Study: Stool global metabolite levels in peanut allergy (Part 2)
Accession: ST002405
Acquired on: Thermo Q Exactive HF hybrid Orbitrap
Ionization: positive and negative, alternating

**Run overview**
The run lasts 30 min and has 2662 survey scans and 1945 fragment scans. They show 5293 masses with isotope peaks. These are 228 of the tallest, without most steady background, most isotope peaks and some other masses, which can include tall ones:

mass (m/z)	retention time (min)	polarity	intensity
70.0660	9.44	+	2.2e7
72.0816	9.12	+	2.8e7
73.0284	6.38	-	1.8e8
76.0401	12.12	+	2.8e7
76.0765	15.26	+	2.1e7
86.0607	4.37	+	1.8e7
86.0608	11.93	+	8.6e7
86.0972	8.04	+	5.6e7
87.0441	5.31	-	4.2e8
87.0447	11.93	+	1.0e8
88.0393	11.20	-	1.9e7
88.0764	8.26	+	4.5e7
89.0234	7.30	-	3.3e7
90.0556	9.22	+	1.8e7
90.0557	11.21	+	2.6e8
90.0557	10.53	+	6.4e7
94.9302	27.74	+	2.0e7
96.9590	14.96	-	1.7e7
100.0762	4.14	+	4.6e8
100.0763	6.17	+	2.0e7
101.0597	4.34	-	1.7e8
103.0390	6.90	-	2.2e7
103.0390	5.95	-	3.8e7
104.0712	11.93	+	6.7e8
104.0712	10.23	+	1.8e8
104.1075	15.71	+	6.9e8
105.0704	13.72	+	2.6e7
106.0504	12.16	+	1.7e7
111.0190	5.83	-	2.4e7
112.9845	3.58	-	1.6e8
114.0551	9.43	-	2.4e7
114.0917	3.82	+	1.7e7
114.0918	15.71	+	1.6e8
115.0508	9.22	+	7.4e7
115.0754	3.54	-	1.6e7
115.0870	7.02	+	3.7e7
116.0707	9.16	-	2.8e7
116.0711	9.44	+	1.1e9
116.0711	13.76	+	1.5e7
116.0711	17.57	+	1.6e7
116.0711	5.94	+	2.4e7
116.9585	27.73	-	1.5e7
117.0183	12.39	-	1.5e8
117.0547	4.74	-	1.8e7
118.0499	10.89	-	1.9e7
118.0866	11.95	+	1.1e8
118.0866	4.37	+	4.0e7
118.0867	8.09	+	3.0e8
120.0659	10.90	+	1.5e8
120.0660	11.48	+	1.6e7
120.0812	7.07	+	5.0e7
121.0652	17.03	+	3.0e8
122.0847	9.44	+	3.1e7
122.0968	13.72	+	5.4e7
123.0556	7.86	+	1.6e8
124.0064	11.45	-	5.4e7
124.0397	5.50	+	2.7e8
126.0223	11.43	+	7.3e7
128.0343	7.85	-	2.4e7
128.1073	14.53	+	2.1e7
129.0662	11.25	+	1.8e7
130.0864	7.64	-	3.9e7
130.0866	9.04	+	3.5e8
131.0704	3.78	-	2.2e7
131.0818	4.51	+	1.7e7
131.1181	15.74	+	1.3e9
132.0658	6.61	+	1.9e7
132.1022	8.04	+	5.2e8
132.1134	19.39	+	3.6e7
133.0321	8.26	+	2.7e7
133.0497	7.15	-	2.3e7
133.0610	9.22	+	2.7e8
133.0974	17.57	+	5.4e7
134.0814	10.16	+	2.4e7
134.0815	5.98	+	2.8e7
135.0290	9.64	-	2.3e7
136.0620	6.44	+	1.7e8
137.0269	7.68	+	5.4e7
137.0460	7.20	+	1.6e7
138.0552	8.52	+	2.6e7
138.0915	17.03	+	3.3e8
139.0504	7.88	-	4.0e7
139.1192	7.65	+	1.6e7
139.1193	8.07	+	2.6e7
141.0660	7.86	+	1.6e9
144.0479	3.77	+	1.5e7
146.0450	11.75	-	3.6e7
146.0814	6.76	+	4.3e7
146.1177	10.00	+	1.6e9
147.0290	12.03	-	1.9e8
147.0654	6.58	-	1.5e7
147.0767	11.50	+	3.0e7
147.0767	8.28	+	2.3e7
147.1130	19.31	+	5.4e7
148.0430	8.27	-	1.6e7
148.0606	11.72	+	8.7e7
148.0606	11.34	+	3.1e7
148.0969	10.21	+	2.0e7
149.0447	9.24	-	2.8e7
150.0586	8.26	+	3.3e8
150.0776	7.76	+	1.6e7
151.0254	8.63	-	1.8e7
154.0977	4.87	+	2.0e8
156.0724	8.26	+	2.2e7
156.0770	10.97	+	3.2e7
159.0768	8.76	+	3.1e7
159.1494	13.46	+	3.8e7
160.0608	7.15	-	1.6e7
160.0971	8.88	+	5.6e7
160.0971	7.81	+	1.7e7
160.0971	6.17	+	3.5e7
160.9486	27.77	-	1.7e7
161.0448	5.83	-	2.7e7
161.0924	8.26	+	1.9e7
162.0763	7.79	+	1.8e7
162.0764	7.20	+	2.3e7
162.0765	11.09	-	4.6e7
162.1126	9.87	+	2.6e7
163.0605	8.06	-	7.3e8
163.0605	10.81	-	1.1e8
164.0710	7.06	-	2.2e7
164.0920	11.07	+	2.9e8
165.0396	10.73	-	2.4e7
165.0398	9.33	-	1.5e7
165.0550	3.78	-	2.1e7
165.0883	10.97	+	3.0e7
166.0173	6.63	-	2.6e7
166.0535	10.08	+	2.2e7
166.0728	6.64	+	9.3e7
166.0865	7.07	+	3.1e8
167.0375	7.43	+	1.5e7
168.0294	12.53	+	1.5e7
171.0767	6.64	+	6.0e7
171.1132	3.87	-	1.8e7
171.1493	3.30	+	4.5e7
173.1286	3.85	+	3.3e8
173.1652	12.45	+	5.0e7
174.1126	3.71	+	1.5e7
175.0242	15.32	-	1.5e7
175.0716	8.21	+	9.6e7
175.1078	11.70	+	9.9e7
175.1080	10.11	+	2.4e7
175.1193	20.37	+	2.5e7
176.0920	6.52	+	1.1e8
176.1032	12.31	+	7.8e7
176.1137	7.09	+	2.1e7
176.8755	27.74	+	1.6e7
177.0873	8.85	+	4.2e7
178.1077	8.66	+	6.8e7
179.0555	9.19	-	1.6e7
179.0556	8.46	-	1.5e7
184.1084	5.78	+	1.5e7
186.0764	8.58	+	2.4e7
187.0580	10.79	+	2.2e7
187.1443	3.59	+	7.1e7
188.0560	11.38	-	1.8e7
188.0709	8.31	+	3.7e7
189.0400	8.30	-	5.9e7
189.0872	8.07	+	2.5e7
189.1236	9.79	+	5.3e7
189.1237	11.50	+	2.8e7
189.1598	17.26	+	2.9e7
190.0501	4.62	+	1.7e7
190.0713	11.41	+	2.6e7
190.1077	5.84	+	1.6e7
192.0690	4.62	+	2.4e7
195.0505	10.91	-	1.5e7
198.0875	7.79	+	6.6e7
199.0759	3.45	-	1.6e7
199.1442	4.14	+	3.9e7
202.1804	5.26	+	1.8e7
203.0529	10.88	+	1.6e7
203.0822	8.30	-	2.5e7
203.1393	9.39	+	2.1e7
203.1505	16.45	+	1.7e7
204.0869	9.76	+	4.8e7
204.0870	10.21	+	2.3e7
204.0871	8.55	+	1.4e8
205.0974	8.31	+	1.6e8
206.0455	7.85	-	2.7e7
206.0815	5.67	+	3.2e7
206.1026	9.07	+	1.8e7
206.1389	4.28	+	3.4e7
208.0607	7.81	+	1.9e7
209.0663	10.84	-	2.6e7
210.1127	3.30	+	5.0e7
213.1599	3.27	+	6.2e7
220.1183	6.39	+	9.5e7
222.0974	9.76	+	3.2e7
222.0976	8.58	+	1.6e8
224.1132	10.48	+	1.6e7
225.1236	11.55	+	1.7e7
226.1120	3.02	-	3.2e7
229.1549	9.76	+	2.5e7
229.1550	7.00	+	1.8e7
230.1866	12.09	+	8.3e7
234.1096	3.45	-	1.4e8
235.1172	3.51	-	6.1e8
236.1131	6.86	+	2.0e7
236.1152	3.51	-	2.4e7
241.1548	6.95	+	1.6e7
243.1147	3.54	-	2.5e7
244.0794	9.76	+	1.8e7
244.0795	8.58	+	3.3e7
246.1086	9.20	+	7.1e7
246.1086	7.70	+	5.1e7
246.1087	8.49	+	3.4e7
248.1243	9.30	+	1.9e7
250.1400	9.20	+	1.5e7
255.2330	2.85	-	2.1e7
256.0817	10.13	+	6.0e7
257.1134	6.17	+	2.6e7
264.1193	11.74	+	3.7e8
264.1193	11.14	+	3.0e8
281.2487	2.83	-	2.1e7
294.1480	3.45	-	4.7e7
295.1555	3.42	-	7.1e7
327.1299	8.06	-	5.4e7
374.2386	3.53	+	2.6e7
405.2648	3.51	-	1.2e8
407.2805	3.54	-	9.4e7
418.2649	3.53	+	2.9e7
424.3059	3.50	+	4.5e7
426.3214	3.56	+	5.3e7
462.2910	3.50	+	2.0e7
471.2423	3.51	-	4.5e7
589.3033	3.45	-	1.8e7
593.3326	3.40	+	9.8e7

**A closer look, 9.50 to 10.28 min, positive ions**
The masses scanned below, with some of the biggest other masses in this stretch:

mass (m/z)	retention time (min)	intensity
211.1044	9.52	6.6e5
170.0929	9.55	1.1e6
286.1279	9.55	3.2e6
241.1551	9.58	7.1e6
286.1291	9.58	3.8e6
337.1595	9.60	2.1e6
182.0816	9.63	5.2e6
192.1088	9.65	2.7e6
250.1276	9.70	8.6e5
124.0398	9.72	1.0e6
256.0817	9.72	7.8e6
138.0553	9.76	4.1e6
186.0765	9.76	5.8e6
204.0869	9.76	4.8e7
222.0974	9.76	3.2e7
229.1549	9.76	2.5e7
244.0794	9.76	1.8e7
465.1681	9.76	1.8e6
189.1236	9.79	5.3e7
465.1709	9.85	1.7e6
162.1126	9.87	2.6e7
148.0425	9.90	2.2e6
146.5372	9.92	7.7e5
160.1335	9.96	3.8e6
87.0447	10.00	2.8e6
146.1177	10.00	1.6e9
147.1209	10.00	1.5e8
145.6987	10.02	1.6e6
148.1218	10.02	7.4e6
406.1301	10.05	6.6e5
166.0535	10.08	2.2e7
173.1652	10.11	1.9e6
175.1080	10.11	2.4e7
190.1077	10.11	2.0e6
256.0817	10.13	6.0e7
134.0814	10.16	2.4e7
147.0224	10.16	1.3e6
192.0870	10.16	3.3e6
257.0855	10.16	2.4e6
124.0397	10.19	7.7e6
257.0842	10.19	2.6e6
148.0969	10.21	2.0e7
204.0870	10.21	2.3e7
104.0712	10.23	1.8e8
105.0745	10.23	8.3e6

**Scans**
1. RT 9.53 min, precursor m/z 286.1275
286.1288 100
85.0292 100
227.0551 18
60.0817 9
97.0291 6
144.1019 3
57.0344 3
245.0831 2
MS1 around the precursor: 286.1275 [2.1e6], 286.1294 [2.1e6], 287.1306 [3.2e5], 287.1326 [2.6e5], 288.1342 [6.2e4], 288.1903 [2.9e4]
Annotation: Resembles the [M+H]+ spectrum of CAR 6:1;O2 (m/z 290.1598); the precursor differs by -H4. (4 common, 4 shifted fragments) So [M+H]+ of C13H19NO6. Probably four fewer hydrogens (two more double bonds or rings); the site is not known. The link is tentative.
Peak formulas, by exact mass: 57.0344 = C3H5O+; 60.0817 = C3H10N+; 85.0292 = C4H5O2+; 97.0291 = C5H5O2+; 144.1019 = C7H14NO2+; 227.0551 = C10H11O6+ (C3H9N lost); 286.1288 = C13H20NO6+ (precursor)

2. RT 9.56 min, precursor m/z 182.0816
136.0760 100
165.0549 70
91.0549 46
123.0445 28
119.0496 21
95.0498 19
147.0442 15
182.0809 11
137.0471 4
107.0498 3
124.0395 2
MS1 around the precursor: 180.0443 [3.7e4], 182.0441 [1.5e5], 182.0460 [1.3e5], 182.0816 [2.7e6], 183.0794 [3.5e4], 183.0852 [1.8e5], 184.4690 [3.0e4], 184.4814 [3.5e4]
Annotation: Putatively Tyrosine (C9H11NO3, [M+H]+): NC(Cc1ccc(O)cc1)C(=O)O.
Peak formulas, by exact mass: 91.0549 = C7H7+ (C2H5NO3 lost); 95.0498 = C6H7O+ (C3H5NO2 lost); 107.0498 = C7H7O+ (C2H5NO2 lost); 119.0496 = C8H7O+ (CH5NO2 lost); 123.0445 = C7H7O2+ (C2H5NO lost); 136.0760 = C8H10NO+ (CH2O2 lost); 147.0442 = C9H7O2+ (H2O + NH3 lost); 165.0549 = C9H9O3+ (NH3 lost); 182.0809 = C9H12NO3+ (precursor)

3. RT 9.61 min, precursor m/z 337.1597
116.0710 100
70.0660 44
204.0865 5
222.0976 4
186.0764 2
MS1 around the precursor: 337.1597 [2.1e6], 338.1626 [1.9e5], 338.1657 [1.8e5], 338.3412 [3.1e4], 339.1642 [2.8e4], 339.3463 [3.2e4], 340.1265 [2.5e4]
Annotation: Tentative composition C13H25N2O8+. Confidence 0.60.
Possible structures for C13H24N2O8 [M+H]+ (probability): CC(=O)NC1C(O)OC(CO)C(O)C1OC(C)CNCC(=O)O 0.43; none of these 0.57
Peak formulas, by exact mass: 70.0660 = C4H8N+; 116.0710 = C5H10NO2+; 204.0865 = C8H14NO5+; 222.0976 = C8H16NO6+

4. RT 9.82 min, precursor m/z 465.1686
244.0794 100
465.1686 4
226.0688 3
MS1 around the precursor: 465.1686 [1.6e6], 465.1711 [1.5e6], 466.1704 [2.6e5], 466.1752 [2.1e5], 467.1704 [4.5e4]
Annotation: Tentative composition C16H30N2NaO12+. Confidence 0.81.
Peak formulas, by exact mass: 244.0794 = C8H15NNaO6+; 465.1686 = C16H30N2NaO12+ (precursor)

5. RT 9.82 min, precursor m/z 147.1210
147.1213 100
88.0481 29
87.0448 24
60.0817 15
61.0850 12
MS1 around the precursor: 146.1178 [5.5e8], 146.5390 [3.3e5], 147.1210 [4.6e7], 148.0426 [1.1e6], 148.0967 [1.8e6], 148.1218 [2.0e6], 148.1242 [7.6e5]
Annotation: Ion formula C7H16NO2+; adduct and structure open. The selected precursor is its M+1 isotope peak.

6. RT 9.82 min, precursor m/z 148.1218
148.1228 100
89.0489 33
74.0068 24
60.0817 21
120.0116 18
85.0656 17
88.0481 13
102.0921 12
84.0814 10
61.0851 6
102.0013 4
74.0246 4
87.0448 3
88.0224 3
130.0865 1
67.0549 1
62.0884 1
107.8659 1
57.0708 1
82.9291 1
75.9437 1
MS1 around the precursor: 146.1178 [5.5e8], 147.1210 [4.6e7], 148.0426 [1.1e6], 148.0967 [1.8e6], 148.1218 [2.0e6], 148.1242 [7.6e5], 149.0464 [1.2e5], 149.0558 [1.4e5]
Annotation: Precursor loses C3H9N to 89.0489. Fragments with one fitting formula: 102.0921 C5H12NO+. The spectrum may be mixed.

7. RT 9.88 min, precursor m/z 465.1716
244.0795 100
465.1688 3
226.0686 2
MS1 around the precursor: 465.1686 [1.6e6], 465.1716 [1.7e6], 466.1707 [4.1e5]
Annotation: Tentative composition C16H30N2NaO12+. Confidence 0.81.
Peak formulas, by exact mass: 244.0795 = C8H15NNaO6+; 465.1688 = C16H30N2NaO12+ (precursor)

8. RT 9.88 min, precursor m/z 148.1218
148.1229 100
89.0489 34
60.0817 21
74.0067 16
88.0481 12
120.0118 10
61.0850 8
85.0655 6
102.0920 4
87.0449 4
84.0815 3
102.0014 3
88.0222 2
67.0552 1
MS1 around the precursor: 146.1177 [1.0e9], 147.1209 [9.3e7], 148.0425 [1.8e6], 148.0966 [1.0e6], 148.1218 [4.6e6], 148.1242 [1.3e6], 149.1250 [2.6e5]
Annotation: Precursor loses C3H9N to 89.0489. Fragments with one fitting formula: 102.0920 C5H12NO+.

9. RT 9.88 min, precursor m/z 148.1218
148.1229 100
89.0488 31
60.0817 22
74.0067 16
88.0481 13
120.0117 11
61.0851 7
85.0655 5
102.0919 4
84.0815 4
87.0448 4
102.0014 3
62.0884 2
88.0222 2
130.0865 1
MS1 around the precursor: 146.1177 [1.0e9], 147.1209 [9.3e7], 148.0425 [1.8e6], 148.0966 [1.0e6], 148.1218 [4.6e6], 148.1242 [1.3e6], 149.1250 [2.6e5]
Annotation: Precursor loses C3H9N to 89.0488. Fragments with one fitting formula: 102.0919 C5H12NO+.

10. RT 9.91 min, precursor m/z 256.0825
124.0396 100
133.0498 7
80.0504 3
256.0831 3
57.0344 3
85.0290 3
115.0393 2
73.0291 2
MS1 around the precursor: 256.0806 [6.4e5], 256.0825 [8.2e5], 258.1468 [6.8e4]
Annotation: Likely ribosylnicotinic acid, O=C([O-])c1ccc[n+](C2OC(CO)C(O)C2O)c1 (C11H14NO6, [M]+). Confidence 0.83.
Possible structures for C11H13NO6 [M]+ (probability): ribosylnicotinic acid, O=C([O-])c1ccc[n+](C2OC(CO)C(O)C2O)c1 0.83; none of these 0.17
Peak formulas, by exact mass: 124.0396 = C6H6NO2+; 133.0498 = C5H9O4+; 256.0831 = C11H14NO6+ (precursor)

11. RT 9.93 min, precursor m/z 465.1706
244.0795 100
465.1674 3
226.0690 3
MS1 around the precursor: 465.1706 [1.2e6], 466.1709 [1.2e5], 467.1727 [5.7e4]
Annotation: Tentative composition C16H30N2NaO12+. Confidence 0.81.
Peak formulas, by exact mass: 244.0795 = C8H15NNaO6+; 465.1674 = C16H30N2NaO12+ (precursor)

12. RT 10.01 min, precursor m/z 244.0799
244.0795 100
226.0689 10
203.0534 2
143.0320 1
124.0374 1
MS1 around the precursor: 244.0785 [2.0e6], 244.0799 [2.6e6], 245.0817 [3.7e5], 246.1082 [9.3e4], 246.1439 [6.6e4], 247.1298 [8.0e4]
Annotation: C8H15NNaO6+; most likely C8H15NO6 as [M+Na]+. No structure assigned. Confidence 0.99. Likely class: Organooxygen compounds.
Possible structures for C8H15NO6 [M+Na]+ (probability): N-Acetyl-D-Mannosamine, CC(=O)NC(C=O)C(O)C(O)C(O)CO 0.20; N#CCC(O)C(O)C(O)C(O)C(O)CO (in silico) 0.09; N-acetylglucosamine, CC(=O)NC1C(O)OC(CO)C(O)C1O 0.07; none of these 0.64
Peak formulas, by exact mass: 124.0374 = C4H7NNaO2+; 143.0320 = C4H8NaO4+; 203.0534 = C6H12NaO6+ (C2H3N lost); 226.0689 = C8H13NNaO5+ (H2O lost); 244.0795 = C8H15NNaO6+ (precursor)

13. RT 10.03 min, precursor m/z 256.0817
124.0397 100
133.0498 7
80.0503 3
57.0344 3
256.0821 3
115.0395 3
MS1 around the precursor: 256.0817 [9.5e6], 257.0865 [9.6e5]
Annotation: Likely ribosylnicotinic acid, O=C([O-])c1ccc[n+](C2OC(CO)C(O)C2O)c1 (C11H14NO6, [M]+). Confidence 0.83. Likely class: Organooxygen compounds.
Possible structures for C11H13NO6 [M]+ (probability): ribosylnicotinic acid, O=C([O-])c1ccc[n+](C2OC(CO)C(O)C2O)c1 0.83; none of these 0.17
Peak formulas, by exact mass: 124.0397 = C6H6NO2+; 133.0498 = C5H9O4+; 256.0821 = C11H14NO6+ (precursor)

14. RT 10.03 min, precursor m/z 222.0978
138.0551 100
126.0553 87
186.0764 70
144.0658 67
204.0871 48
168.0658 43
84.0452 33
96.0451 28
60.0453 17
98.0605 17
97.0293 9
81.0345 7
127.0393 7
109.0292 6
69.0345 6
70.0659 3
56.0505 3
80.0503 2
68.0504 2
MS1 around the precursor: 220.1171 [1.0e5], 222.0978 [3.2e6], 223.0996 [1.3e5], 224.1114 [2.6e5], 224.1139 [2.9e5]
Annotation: Comes out with scan 12, and the two masses fit one molecule, C8H15NO6, as [M+Na]+ there and [M+H]+ here. N-acetylglucosamine, C8H15NO6, [M+H]+, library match (level 2). SMILES CC(=O)NC1C(O)OC(CO)C(O)C1O The isomer N-Acetyl-D-Mannosamine (CC(=O)NC(C=O)C(O)C(O)C(O)CO) fits about as well.
Peak formulas, by exact mass: 56.0505 = C3H6N+; 60.0453 = C2H6NO+; 68.0504 = C4H6N+; 69.0345 = C4H5O+; 70.0659 = C4H8N+; 80.0503 = C5H6N+; 81.0345 = C5H5O+; 84.0452 = C4H6NO+; 96.0451 = C5H6NO+; 97.0293 = C5H5O2+; 98.0605 = C5H8NO+; 109.0292 = C6H5O2+; 126.0553 = C6H8NO2+; 127.0393 = C6H7O3+; 138.0551 = C7H8NO2+; 144.0658 = C6H10NO3+ (C2H6O3 lost); 168.0658 = C8H10NO3+ (3 H2O lost); 186.0764 = C8H12NO4+ (2 H2O lost); 204.0871 = C8H14NO5+ (H2O lost)

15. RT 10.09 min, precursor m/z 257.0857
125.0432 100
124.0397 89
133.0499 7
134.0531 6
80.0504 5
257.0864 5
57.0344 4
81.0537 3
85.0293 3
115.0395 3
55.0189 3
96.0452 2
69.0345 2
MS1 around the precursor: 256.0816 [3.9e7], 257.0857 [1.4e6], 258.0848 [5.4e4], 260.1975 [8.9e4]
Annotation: Ion formula C11H14NO6+; adduct and structure open. The selected precursor is its M+1 isotope peak.

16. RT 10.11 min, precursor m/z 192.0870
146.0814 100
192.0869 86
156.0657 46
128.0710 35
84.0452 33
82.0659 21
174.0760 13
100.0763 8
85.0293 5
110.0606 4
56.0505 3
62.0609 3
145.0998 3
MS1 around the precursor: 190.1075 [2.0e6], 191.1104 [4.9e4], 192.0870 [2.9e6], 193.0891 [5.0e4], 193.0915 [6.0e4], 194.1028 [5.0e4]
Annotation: Tentatively 2-(2-hydroxyethylamino)pentanedioic acid, O=C(O)CCC(NCCO)C(=O)O (C7H13NO5, [M+H]+). Confidence 0.68. Likely class: Carboxylic acids and derivatives.
Possible structures for C7H13NO5 [M+H]+ (probability): 2-(2-hydroxyethylamino)pentanedioic acid, O=C(O)CCC(NCCO)C(=O)O 0.68; CC(C(O)O)N1CC(O)C1C(=O)O (in silico) 0.03; none of these 0.29
Peak formulas, by exact mass: 82.0659 = C5H8N+; 84.0452 = C4H6NO+; 85.0293 = C4H5O2+; 100.0763 = C5H10NO+ (C2H4O4 lost); 110.0606 = C6H8NO+; 128.0710 = C6H10NO2+ (CH2O2 + H2O lost); 146.0814 = C6H12NO3+ (CH2O2 lost); 156.0657 = C7H10NO3+ (2 H2O lost); 174.0760 = C7H12NO4+ (H2O lost); 192.0869 = C7H14NO5+ (precursor)

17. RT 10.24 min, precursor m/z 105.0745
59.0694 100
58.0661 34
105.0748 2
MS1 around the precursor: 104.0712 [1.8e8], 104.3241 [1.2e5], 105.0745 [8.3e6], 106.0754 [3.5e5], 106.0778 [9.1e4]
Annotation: Tentative composition C4H10NO2+. The selected precursor is its M+1 isotope peak.

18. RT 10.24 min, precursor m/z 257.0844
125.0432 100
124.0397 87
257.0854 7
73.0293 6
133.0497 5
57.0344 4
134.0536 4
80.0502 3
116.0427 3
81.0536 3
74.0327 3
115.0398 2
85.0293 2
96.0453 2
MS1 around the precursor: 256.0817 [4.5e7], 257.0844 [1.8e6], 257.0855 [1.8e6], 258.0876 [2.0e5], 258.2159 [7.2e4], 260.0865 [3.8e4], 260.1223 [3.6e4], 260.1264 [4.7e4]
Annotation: Tentative composition C11H14NO6+. The selected precursor is its M+1 isotope peak.

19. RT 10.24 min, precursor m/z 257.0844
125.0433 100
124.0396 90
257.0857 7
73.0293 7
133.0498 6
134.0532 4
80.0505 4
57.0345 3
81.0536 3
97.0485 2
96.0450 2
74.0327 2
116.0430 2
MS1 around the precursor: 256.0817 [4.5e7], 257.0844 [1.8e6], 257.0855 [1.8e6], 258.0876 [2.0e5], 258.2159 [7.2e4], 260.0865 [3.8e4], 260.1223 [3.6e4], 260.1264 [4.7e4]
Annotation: Tentative composition C11H14NO6+. The selected precursor is its M+1 isotope peak.

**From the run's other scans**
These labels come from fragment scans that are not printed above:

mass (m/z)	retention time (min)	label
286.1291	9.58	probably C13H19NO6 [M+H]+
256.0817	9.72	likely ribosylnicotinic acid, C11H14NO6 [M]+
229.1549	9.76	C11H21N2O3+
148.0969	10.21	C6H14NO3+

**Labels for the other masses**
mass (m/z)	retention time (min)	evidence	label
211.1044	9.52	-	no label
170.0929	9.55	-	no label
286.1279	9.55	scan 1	probably C13H19NO6 [M+H]+
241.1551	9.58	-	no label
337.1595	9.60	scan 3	tentatively C13H25N2O8+
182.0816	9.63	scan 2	putatively Tyrosine, C9H11NO3 [M+H]+
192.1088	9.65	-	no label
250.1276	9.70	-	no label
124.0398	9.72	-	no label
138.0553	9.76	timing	probably an in-source fragment of the molecule that gives 222.0974 (putatively N-acetylglucosamine or an isomer)
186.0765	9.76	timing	probably [M+H-2H2O]+ of the molecule that gives 222.0974 (putatively N-acetylglucosamine or an isomer)
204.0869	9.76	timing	probably [M+H-H2O]+ of the molecule that gives 222.0974 (putatively N-acetylglucosamine or an isomer)
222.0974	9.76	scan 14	putatively N-acetylglucosamine or an isomer, C8H15NO6 [M+H]+
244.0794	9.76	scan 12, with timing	probably [M+Na]+ of the molecule that gives 222.0974 (putatively N-acetylglucosamine or an isomer)
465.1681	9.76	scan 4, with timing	probably [2M+Na]+ of the molecule that gives 222.0974 (putatively N-acetylglucosamine or an isomer)
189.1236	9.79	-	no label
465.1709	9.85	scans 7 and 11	tentatively C16H30N2NaO12+
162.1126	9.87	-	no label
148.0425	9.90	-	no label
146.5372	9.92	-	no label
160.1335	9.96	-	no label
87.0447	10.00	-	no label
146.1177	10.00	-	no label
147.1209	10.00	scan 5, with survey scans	probably an isotope peak of 146.1177
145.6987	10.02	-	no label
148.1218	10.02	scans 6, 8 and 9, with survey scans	probably an isotope peak of 146.1177
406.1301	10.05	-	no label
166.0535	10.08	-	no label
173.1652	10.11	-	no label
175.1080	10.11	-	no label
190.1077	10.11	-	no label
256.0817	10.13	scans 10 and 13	likely ribosylnicotinic acid, C11H14NO6 [M]+
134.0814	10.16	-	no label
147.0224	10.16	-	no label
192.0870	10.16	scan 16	tentatively 2-(2-hydroxyethylamino)pentanedioic acid, C7H13NO5 [M+H]+
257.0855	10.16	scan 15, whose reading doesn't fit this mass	no label
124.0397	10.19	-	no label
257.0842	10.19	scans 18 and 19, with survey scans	probably an isotope peak of 256.0817
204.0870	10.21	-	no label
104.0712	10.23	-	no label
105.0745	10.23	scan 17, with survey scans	probably an isotope peak of 104.0712

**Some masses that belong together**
- At 9.76 min, 6 masses probably come from one molecule, putatively N-acetylglucosamine or an isomer (C8H15NO6): 222.0974 [M+H]+, 244.0794 [M+Na]+, 204.0869 [M+H-H2O]+, 186.0765 [M+H-2H2O]+, 465.1681 [2M+Na]+ and 138.0553 fragment.